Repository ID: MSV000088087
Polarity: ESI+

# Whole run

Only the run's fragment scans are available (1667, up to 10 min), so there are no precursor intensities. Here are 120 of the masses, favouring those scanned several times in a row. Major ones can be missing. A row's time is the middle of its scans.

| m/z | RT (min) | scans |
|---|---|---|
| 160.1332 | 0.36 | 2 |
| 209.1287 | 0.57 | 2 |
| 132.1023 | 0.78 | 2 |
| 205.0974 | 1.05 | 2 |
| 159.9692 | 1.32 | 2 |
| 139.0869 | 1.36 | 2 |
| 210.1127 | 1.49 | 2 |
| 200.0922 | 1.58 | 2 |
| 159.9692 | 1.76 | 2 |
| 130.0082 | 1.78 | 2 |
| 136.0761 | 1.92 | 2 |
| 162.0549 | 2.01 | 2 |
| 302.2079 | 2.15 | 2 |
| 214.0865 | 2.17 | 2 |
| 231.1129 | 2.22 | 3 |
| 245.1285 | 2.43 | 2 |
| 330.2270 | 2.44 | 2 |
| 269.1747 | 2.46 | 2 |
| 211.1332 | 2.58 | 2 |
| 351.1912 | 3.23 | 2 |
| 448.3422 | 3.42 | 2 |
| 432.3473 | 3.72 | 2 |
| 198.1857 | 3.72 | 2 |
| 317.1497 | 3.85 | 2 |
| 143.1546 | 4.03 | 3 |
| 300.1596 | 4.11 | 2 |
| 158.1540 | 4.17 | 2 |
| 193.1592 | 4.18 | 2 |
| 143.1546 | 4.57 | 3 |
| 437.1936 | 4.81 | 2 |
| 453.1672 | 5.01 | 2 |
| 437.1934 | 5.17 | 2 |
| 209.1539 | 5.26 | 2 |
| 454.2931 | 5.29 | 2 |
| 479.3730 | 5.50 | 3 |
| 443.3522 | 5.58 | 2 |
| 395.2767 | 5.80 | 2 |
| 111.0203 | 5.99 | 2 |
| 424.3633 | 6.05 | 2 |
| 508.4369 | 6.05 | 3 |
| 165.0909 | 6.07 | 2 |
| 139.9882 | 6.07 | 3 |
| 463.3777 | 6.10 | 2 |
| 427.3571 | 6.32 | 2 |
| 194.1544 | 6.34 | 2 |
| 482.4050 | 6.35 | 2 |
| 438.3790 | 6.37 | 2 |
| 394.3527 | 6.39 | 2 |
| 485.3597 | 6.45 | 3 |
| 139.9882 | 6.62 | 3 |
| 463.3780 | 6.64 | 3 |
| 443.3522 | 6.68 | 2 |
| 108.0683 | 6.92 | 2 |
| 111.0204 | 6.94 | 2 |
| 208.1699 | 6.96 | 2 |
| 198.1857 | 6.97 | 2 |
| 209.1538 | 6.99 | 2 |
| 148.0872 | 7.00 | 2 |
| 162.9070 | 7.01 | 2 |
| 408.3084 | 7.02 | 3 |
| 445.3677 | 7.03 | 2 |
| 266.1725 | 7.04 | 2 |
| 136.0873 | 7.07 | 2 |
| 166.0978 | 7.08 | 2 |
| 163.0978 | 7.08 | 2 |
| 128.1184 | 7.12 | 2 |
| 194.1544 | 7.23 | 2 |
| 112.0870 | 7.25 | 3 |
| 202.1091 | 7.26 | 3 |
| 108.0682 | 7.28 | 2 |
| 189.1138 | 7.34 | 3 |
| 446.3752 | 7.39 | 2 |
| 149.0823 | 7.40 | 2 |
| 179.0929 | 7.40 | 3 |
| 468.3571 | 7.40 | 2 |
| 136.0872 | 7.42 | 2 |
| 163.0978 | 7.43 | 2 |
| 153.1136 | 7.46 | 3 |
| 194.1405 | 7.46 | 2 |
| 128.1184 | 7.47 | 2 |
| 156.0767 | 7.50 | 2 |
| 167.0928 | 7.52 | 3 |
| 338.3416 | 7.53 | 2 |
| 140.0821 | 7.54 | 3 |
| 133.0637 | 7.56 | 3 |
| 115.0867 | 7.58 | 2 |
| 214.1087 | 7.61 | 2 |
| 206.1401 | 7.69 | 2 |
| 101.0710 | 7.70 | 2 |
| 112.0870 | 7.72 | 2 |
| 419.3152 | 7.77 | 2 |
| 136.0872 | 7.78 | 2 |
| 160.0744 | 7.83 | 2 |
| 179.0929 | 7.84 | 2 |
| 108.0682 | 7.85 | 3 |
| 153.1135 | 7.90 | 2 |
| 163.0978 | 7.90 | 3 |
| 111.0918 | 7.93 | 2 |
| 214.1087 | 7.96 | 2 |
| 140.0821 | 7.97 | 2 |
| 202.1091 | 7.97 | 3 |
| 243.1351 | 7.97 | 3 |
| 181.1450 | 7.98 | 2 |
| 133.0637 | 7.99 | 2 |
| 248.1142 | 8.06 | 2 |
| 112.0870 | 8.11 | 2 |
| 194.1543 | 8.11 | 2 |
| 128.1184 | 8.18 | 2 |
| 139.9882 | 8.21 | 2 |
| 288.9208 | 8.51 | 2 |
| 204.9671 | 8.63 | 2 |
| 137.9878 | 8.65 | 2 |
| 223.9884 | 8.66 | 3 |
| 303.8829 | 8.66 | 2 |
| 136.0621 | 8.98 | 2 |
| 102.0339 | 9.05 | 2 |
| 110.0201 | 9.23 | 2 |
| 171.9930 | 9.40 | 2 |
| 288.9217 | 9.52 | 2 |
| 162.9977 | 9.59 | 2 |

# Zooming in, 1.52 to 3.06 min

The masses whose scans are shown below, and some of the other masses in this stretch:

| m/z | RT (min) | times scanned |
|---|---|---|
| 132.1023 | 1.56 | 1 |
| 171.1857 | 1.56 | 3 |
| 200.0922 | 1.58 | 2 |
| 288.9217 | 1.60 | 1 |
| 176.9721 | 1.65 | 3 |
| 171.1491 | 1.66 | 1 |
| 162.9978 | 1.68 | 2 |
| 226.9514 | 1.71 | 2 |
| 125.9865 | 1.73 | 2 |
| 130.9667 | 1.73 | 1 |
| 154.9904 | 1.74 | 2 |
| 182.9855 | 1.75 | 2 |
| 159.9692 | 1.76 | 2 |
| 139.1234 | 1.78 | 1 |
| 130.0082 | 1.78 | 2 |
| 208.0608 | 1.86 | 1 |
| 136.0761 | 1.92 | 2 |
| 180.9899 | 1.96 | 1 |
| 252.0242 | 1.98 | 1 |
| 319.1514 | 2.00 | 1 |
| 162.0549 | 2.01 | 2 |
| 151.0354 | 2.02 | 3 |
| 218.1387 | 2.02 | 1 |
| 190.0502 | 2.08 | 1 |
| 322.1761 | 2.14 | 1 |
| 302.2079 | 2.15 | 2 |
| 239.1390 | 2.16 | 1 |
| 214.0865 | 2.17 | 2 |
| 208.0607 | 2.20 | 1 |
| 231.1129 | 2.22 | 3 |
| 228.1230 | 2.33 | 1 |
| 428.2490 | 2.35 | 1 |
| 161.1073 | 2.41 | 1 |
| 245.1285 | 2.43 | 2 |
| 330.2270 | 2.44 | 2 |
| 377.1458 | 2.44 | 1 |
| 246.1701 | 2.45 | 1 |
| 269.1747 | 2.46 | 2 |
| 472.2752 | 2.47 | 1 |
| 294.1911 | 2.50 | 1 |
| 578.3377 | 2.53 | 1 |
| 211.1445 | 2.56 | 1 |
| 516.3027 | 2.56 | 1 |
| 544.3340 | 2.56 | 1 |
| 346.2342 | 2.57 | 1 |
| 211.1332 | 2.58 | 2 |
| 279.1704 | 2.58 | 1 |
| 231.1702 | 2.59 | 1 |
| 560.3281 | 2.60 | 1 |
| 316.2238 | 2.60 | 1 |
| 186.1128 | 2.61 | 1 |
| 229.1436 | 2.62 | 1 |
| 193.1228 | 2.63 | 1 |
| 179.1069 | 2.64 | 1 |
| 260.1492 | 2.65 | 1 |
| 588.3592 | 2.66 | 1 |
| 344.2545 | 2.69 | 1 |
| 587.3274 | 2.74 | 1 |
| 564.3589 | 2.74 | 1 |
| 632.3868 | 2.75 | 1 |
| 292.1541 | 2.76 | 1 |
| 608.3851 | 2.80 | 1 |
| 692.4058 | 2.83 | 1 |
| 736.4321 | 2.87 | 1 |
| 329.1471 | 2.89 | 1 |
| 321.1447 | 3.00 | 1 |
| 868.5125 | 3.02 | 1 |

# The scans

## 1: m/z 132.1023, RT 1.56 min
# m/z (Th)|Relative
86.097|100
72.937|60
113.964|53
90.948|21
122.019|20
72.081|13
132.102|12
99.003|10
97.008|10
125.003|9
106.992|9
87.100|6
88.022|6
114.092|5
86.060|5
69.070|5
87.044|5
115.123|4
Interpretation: Ion C6H14NO2+, likely [M+H]+ of C6H13NO2; structure open. Some main peaks are unassigned, so the spectrum may be mixed.

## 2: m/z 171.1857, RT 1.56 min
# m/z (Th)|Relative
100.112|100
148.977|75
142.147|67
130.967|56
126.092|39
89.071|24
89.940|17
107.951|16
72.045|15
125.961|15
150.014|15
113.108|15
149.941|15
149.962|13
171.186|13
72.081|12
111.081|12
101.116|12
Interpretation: Ion C10H23N2+, likely [M+H]+ of C10H22N2; structure open. Some main peaks are unassigned, so the spectrum may be mixed.

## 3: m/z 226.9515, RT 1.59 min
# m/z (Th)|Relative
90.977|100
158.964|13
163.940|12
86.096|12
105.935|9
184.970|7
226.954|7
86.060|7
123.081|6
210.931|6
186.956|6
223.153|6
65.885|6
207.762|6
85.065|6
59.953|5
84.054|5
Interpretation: Likely salt cluster ion.

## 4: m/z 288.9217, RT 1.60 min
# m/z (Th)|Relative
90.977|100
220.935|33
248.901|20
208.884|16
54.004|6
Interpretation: Likely inorganic or metal-containing ion.

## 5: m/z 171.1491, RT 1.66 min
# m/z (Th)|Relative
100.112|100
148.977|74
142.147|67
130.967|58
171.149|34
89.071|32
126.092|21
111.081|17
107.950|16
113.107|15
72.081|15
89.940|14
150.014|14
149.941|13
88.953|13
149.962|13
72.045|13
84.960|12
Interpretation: Ion C9H19N2O+, likely [M+H]+ of C9H18N2O; structure open.
Peak assignments: 72.045 = C3H6NO+; 72.081 = C4H10N+; 89.071 = C3H9N2O+; 100.112 = C6H14N+; 111.081 = C7H11O+; 113.107 = C6H13N2+; 126.092 = C7H12NO+; 171.149 = C9H19N2O+ precursor

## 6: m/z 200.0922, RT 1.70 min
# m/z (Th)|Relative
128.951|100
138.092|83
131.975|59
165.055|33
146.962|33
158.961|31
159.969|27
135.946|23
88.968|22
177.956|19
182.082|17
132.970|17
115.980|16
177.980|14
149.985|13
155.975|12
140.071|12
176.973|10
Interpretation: Tentative composition C9H14NO4+. This scan alone may not settle the call. Some main peaks are unassigned, so the spectrum may be mixed.

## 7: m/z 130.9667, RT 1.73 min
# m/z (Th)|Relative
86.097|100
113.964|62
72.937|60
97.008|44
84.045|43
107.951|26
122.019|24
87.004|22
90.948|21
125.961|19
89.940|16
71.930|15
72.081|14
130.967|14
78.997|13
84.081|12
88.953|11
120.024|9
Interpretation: Likely iron adduct ion: FeC2H5NO2+.

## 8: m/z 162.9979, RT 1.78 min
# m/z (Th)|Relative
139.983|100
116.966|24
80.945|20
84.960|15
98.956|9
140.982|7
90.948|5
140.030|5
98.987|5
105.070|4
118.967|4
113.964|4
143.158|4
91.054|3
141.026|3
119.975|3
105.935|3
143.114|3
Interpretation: Likely inorganic or metal-containing ion.

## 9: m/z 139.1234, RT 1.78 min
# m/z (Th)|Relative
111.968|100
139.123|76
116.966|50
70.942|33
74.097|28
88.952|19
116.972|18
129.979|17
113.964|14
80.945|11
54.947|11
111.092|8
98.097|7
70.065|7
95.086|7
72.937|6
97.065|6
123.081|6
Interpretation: Tentative composition C8H15N2+. The call may need more than this one scan. Some main peaks are unassigned, so the spectrum may be mixed.

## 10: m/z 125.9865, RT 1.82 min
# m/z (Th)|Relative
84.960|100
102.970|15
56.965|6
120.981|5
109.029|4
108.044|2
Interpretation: Likely calcium adduct ion: CaC3H4NO2+.

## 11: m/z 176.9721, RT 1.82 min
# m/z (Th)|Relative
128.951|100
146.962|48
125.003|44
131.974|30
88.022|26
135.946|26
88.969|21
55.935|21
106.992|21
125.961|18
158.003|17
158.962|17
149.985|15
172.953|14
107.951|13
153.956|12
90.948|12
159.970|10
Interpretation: Likely inorganic or metal-containing ion.

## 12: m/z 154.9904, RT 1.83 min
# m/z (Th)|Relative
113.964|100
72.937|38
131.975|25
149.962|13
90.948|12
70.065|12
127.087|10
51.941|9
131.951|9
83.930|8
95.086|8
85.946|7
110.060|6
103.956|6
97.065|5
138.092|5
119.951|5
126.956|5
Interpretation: Likely inorganic or metal-containing ion.

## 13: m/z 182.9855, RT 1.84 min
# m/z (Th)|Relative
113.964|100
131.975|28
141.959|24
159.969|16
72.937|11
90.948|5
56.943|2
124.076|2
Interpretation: Likely inorganic or metal-containing ion.

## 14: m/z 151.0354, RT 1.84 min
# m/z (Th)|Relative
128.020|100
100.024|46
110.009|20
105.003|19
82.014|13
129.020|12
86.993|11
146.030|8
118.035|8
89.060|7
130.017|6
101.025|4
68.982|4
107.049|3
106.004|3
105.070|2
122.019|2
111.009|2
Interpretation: Likely magnesium adduct ion: MgC5H7N2O2+.

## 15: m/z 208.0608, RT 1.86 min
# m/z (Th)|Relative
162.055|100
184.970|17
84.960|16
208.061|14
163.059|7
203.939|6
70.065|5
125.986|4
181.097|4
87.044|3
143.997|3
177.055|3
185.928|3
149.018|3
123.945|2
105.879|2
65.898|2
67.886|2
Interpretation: Tentative composition C10H10NO4+. This scan alone may not settle the call.
Peak assignments: 162.055 = C9H8NO2+; 208.061 = C10H10NO4+ precursor

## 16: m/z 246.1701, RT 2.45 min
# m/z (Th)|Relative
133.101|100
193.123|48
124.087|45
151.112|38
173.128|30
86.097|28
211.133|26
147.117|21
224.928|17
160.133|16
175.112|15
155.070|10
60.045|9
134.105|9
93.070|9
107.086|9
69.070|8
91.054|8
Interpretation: The ion is C12H24NO4+.
Peak assignments: 69.070 = C5H9+; 91.054 = C7H7+; 93.070 = C7H9+; 107.086 = C8H11+; 133.101 = C10H13+; 147.117 = C11H15+; 151.112 = C10H15O+; 160.133 = C8H18NO2+; 175.112 = C12H15O+; 193.123 = C12H17O2+; 211.133 = C12H19O3+

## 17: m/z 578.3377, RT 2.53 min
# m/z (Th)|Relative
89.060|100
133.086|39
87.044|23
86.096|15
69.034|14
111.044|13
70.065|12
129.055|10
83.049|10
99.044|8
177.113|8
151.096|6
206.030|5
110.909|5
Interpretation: Tentative composition C24H52NO14+. Another ion of the same compound would help confirm this.
Peak assignments: 69.034 = C4H5O+; 70.065 = C4H8N+; 83.049 = C5H7O+; 86.096 = C5H12N+; 87.044 = C4H7O2+; 89.060 = C4H9O2+; 99.044 = C5H7O2+; 111.044 = C6H7O2+; 129.055 = C6H9O3+; 133.086 = C6H13O3+; 151.096 = C6H15O4+; 177.113 = C8H17O4+; 206.030 = C6H8NO7+

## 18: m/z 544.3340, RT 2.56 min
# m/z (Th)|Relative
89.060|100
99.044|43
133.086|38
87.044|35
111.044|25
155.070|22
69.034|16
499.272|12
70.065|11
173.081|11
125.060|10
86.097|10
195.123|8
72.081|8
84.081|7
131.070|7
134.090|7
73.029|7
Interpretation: Tentative composition C24H50NO12+.
Peak assignments: 69.034 = C4H5O+; 73.029 = C3H5O2+; 87.044 = C4H7O2+; 89.060 = C4H9O2+; 99.044 = C5H7O2+; 111.044 = C6H7O2+; 125.060 = C7H9O2+; 131.070 = C6H11O3+; 133.086 = C6H13O3+; 155.070 = C8H11O3+; 173.081 = C8H13O4+; 195.123 = C8H19O5+

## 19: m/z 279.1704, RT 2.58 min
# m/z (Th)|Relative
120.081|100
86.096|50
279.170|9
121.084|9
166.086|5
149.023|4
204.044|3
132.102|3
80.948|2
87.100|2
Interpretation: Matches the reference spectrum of H-Phe-Leu-OH. Formula C15H22N2O3, ion [M+H]+, structure CC(C)CC(NC(=O)C(N)Cc1ccccc1)C(=O)O. The isomer Phenylalanylisoleucine (CCC(C)C(NC(=O)C(N)Cc1ccccc1)C(=O)O) fits about as well.
Peak assignments: 86.096 = C5H12N+; 120.081 = C8H10N+; 132.102 = C6H14NO2+; 279.170 = C15H23N2O3+ precursor

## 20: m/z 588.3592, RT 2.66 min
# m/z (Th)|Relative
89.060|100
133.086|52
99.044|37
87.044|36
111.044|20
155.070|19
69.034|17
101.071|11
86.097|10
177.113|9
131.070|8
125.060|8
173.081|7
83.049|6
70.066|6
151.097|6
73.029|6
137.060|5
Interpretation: Ion C26H54NO13+, likely [M+NH4]+ of C26H50O13; structure open.
Peak assignments: 69.034 = C4H5O+; 73.029 = C3H5O2+; 83.049 = C5H7O+; 87.044 = C4H7O2+; 89.060 = C4H9O2+; 99.044 = C5H7O2+; 111.044 = C6H7O2+; 125.060 = C7H9O2+; 131.070 = C6H11O3+; 133.086 = C6H13O3+; 137.060 = C8H9O2+; 151.097 = C6H15O4+; 155.070 = C8H11O3+; 173.081 = C8H13O4+; 177.113 = C8H17O4+

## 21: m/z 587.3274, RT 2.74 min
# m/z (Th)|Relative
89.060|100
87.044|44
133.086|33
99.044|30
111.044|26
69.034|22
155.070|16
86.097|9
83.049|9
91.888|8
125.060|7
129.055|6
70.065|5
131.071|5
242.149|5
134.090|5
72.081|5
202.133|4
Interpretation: The ion is C26H51O14+.
Peak assignments: 69.034 = C4H5O+; 83.049 = C5H7O+; 87.044 = C4H7O2+; 89.060 = C4H9O2+; 99.044 = C5H7O2+; 111.044 = C6H7O2+; 125.060 = C7H9O2+; 129.055 = C6H9O3+; 131.071 = C6H11O3+; 133.086 = C6H13O3+; 155.070 = C8H11O3+

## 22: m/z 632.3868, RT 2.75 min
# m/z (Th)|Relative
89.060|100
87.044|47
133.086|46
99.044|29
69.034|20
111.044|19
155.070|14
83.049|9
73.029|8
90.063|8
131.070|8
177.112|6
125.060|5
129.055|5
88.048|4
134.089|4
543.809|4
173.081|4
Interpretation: Tentative composition C28H58NO14+.
Peak assignments: 69.034 = C4H5O+; 73.029 = C3H5O2+; 83.049 = C5H7O+; 87.044 = C4H7O2+; 89.060 = C4H9O2+; 99.044 = C5H7O2+; 111.044 = C6H7O2+; 125.060 = C7H9O2+; 129.055 = C6H9O3+; 131.070 = C6H11O3+; 133.086 = C6H13O3+; 155.070 = C8H11O3+; 177.112 = C8H17O4+

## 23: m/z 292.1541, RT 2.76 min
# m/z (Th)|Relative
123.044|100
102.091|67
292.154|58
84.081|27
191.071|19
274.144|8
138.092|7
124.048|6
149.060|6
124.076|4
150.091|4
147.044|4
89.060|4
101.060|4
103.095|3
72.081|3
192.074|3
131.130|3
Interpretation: The ion is C16H22NO4+.
Peak assignments: 84.081 = C5H10N+; 102.091 = C5H12NO+; 123.044 = C7H7O2+; 138.092 = C8H12NO+; 149.060 = C9H9O2+; 191.071 = C11H11O3+; 274.144 = C16H20NO3+; 292.154 = C16H22NO4+ precursor

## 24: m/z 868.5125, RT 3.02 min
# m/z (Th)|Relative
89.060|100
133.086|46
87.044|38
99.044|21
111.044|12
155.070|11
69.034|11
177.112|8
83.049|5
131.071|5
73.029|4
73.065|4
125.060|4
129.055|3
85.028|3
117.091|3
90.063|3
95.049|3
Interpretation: Low-mass fragments fit 155.070 C8H11O3+, 133.086 C6H13O3+, 111.044 C6H7O2+, 99.044 C5H7O2+, 89.060 C4H9O2+, 87.044 C4H7O2+, 83.049 C5H7O+, 69.034 C4H5O+. Commonly read as 133.086 (polyethylene glycol unit), 89.060 (polyethylene glycol unit), though other structures fit. No confident formula. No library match.

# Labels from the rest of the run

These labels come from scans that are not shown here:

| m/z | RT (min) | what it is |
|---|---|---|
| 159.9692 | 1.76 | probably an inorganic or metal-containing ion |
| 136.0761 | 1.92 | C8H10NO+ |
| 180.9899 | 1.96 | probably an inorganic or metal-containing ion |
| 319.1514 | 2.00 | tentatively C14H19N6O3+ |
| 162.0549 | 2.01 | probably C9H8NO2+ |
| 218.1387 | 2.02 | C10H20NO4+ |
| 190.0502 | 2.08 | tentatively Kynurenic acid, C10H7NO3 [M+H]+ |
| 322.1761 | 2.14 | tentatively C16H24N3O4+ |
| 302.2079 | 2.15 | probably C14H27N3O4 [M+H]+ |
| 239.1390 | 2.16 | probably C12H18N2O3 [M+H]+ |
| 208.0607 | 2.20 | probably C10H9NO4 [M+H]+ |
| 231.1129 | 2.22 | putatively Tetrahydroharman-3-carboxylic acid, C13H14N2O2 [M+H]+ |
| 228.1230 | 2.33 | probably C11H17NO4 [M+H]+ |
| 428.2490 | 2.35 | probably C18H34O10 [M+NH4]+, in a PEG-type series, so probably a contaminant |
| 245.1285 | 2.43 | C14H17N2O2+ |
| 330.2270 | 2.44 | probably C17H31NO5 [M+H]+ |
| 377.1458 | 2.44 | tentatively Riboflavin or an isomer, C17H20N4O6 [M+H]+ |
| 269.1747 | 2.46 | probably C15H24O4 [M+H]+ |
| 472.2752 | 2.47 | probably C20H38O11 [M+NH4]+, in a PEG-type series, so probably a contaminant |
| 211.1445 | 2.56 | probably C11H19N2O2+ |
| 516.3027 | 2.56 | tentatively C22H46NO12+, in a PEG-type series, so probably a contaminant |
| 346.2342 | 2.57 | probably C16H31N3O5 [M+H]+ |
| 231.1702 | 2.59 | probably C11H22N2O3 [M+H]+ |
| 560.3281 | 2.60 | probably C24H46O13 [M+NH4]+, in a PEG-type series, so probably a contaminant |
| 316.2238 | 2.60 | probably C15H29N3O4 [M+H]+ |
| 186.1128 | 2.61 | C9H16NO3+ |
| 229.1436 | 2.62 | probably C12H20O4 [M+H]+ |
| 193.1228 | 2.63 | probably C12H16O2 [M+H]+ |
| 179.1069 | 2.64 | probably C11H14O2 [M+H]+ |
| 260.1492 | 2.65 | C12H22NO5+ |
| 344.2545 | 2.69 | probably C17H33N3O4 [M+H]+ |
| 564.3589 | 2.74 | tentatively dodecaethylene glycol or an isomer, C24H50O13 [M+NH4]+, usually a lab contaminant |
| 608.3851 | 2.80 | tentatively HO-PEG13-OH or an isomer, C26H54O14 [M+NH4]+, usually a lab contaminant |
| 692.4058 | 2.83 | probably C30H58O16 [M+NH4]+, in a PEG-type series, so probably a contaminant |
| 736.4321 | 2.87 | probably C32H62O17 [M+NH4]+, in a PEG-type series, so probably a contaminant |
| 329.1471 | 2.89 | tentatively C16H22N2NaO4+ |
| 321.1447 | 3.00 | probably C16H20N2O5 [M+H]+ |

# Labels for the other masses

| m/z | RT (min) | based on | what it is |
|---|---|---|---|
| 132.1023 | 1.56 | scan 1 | probably C6H13NO2 [M+H]+ (the spectrum may be mixed) |
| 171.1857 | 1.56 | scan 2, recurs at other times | probably C10H22N2 [M+H]+ (the spectrum may be mixed) (perhaps background, or a peak's tail) |
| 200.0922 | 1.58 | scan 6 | tentatively C9H14NO4+ (the spectrum may be mixed) |
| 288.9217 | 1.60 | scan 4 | probably an inorganic or metal-containing ion |
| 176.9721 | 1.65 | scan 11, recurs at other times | probably an inorganic or metal-containing ion (perhaps background, or a peak's tail) |
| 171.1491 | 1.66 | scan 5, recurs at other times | probably C9H18N2O [M+H]+ (perhaps background, or a peak's tail) |
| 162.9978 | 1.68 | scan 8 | probably an inorganic or metal-containing ion |
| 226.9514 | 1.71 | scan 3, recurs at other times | probably a salt cluster ion (perhaps background, or a peak's tail) |
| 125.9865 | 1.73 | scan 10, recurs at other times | probably a calcium adduct ion (perhaps background, or a peak's tail) |
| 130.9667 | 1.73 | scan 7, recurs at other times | probably an iron adduct ion (perhaps background, or a peak's tail) |
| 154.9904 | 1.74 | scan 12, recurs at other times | probably an inorganic or metal-containing ion (perhaps background, or a peak's tail) |
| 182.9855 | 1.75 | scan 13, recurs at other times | probably an inorganic or metal-containing ion (perhaps background, or a peak's tail) |
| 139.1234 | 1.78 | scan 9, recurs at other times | tentatively C8H15N2+ (the spectrum may be mixed) (perhaps background, or a peak's tail) |
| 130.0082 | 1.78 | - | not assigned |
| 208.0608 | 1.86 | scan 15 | tentatively C10H10NO4+ |
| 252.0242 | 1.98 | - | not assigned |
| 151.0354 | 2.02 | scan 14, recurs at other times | probably a magnesium adduct ion (perhaps background, or a peak's tail) |
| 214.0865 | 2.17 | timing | probably [M+H-NH3]+ of the molecule that gives 231.1129 (putatively Tetrahydroharman-3-carboxylic acid) |
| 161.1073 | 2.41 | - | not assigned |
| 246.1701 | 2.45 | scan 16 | C12H24NO4+ |
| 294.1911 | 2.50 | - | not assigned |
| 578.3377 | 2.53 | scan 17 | tentatively C24H52NO14+ |
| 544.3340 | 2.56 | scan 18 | tentatively C24H50NO12+ |
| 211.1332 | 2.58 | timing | probably [M+H-H2O]+ of the molecule that gives 229.1436 (C12H20O4) |
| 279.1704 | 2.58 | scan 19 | putatively H-Phe-Leu-OH or an isomer, C15H22N2O3 [M+H]+ |
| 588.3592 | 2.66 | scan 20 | probably C26H50O13 [M+NH4]+ |
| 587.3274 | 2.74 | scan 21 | C26H51O14+ |
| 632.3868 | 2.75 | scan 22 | tentatively C28H58NO14+ |
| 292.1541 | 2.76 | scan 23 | C16H22NO4+ |
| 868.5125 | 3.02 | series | likely an ethoxylated polymer, one of a series 44.026 Da apart in neutral mass |

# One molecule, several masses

- At 2.22 min, 2 masses probably come from one molecule, putatively Tetrahydroharman-3-carboxylic acid (C13H14N2O2): 231.1129 [M+H]+ and 214.0865 [M+H-NH3]+.
- At 2.62 min, 2 masses probably come from one molecule, C12H20O4: 229.1436 [M+H]+ and 211.1332 [M+H-H2O]+.